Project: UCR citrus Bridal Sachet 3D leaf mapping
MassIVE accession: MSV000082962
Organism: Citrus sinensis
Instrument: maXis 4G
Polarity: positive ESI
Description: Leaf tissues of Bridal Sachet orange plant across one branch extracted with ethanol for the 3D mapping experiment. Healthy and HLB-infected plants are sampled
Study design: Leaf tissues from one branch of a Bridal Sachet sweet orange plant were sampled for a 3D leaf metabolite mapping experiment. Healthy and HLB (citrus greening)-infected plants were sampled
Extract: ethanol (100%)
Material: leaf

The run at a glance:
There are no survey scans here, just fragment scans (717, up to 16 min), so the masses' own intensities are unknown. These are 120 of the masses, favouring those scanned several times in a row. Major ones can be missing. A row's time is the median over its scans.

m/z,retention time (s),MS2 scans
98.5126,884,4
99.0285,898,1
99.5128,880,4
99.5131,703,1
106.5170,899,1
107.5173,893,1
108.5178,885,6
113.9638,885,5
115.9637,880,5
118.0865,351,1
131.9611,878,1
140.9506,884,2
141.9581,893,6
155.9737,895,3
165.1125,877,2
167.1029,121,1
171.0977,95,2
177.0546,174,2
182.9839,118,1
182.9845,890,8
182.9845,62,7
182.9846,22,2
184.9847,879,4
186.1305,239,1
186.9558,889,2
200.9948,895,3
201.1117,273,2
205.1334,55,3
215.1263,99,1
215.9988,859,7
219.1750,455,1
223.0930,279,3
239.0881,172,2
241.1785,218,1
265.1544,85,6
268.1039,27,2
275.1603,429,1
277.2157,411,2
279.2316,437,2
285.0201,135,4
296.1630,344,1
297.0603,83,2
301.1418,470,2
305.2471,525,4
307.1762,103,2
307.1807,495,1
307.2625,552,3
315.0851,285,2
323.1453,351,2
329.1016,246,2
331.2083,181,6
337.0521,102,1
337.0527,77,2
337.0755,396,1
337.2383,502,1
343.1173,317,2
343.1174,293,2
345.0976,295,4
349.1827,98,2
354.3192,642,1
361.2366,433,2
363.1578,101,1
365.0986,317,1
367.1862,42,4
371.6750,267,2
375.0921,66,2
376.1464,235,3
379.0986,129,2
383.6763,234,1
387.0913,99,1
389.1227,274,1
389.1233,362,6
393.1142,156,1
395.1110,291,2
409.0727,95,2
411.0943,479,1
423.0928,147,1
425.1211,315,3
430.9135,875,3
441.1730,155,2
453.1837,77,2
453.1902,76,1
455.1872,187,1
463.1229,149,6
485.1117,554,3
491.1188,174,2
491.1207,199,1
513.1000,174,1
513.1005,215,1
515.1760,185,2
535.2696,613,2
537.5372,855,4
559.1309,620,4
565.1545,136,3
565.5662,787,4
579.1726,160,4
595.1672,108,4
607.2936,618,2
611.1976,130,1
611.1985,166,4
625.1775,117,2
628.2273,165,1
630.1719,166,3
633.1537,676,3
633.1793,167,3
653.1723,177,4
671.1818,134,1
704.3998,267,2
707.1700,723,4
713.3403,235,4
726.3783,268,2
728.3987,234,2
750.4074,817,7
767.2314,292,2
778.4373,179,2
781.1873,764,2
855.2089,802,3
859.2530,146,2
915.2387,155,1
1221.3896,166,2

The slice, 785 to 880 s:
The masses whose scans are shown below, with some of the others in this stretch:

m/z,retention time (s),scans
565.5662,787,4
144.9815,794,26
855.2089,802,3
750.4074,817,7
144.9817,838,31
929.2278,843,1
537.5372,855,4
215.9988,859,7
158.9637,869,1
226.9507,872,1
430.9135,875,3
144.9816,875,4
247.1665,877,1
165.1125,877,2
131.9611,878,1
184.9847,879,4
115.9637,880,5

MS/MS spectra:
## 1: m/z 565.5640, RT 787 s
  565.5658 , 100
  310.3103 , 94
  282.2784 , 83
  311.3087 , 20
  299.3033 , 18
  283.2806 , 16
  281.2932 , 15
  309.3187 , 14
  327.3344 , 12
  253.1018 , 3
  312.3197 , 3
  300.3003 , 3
[M+H]+ of C36H72N2O2; probably N-[2-(hexadecanoylamino)ethyl]octadecanamide, CCCCCCCCCCCCCCCCCC(=O)NCCNC(=O)CCCCCCCCCCCCCCC or a near isomer. Estimated probability 0.73. Class: Fatty Acyls.
Assigned peaks:
281.2932 C18H37N2+
282.2784 C18H36NO+
299.3033 C18H39N2O+
310.3103 C20H40NO+
327.3344 C20H43N2O+
565.5658 C36H73N2O2+ (precursor)

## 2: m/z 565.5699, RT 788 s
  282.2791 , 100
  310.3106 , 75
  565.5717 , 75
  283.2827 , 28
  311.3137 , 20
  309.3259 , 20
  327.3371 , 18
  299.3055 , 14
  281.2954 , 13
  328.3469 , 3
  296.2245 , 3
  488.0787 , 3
Candidate ion formulas, none certain: C36H73N2O2+, score 0.20.

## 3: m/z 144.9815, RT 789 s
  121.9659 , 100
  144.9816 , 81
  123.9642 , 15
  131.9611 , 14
Likely inorganic or metal-containing ion. Estimated probability 0.80.

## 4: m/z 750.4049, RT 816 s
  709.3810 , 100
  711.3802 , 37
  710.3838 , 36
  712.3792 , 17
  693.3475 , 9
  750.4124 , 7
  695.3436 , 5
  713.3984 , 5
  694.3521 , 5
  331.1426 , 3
Candidate ion formulas, none certain: C32H65NO16P+, score 0.09.

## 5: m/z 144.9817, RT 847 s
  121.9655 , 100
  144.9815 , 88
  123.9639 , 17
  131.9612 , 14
Likely inorganic or metal-containing ion. Estimated probability 0.80.

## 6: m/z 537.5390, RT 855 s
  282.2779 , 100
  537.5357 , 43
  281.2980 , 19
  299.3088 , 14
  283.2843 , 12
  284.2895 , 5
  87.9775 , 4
Tentatively N-[2-(hexadecanoylamino)ethyl]hexadecanamide, CCCCCCCCCCCCCCCC(=O)NCCNC(=O)CCCCCCCCCCCCCCC or a related isomer (C34H68N2O2, [M+H]+). This scan alone may not settle the call. Estimated probability 0.59.
Assigned peaks:
282.2779 C18H36NO+
537.5357 C34H69N2O2+ (precursor)

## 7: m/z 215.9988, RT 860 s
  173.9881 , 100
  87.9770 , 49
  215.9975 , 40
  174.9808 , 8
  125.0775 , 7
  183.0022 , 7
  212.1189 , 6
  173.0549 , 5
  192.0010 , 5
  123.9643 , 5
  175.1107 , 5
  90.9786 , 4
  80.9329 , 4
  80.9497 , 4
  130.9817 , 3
Likely inorganic or metal-containing ion. This scan alone may not settle the call. Estimated probability 0.78.

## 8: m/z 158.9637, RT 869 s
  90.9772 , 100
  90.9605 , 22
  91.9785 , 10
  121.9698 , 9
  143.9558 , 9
Likely salt cluster ion. This scan alone may not settle the call. Estimated probability 0.95.

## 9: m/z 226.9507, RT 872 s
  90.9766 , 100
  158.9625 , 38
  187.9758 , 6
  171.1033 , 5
Likely salt cluster ion. This scan alone may not settle the call. Estimated probability 0.95.

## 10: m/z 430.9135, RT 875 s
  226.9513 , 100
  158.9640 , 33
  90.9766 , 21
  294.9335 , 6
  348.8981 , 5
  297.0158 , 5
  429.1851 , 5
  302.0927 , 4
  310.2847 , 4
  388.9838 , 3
Likely salt cluster ion. Estimated probability 0.80.

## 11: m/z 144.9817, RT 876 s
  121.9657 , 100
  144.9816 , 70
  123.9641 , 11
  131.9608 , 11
Likely inorganic or metal-containing ion. Estimated probability 0.80.

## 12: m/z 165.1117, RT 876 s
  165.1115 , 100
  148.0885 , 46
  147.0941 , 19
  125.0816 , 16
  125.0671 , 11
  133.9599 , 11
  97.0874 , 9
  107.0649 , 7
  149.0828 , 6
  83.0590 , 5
Ion formula probably C8H13N4+. This scan alone may not settle the call.

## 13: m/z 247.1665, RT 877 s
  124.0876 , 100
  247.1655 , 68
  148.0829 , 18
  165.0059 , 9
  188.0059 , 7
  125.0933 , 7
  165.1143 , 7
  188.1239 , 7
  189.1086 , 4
Ion formula probably C12H19N6+. Estimated probability 0.74.
Assigned peaks:
124.0876 C6H10N3+
165.1143 C8H13N4+ (loss of C4H6N2)
247.1655 C12H19N6+ (precursor)

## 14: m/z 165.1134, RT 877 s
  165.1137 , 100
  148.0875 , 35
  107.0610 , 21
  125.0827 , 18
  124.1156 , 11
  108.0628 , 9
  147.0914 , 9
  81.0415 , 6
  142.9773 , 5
C8H13N4+; most likely C8H12N4 as [M+H]+. No structure assigned. Estimated probability 0.92.
Possible structures for C8H12N4 [M+H]+ (probability):
N'-(4-hydrazinylphenyl)ethanimidamide, CC(N)=Nc1ccc(NN)cc1 (13%)
2-[4-(2-aminopropyl)imidazol-1-yl]acetonitrile, CC(N)Cc1cn(CC#N)cn1 (3%)
something else (84%)
Assigned peaks:
107.0610 C6H7N2+ (loss of C2H6N2)
125.0827 C5H9N4+ (loss of C3H4)
148.0875 C8H10N3+ (loss of NH3)
165.1137 C8H13N4+ (precursor)

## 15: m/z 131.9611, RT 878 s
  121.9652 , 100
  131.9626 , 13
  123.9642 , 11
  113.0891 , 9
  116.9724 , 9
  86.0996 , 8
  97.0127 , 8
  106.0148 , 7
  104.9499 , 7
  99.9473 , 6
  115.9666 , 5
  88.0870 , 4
Likely inorganic or metal-containing ion. This scan alone may not settle the call. Estimated probability 0.60.

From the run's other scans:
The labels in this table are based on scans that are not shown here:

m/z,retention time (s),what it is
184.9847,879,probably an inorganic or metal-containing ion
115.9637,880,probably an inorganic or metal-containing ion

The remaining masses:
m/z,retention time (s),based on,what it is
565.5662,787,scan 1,"likely N-[2-(hexadecanoylamino)ethyl]octadecanamide or an isomer, C36H72N2O2 [M+H]+, usually a lab contaminant"
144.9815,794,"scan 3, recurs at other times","probably an inorganic or metal-containing ion (perhaps background, or a peak's tail)"
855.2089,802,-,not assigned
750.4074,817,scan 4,not assigned
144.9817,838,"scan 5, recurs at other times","probably an inorganic or metal-containing ion (perhaps background, or a peak's tail)"
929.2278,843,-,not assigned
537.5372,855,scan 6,"tentatively N-[2-(hexadecanoylamino)ethyl]hexadecanamide or an isomer, C34H68N2O2 [M+H]+, usually a lab contaminant"
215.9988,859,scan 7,probably an inorganic or metal-containing ion
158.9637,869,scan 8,probably a salt cluster ion
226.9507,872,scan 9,probably a salt cluster ion
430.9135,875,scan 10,probably a salt cluster ion
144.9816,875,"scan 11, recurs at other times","probably an inorganic or metal-containing ion (perhaps background, or a peak's tail)"
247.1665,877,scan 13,tentatively C12H19N6+
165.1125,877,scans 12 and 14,probably C8H12N4 [M+H]+
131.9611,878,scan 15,probably an inorganic or metal-containing ion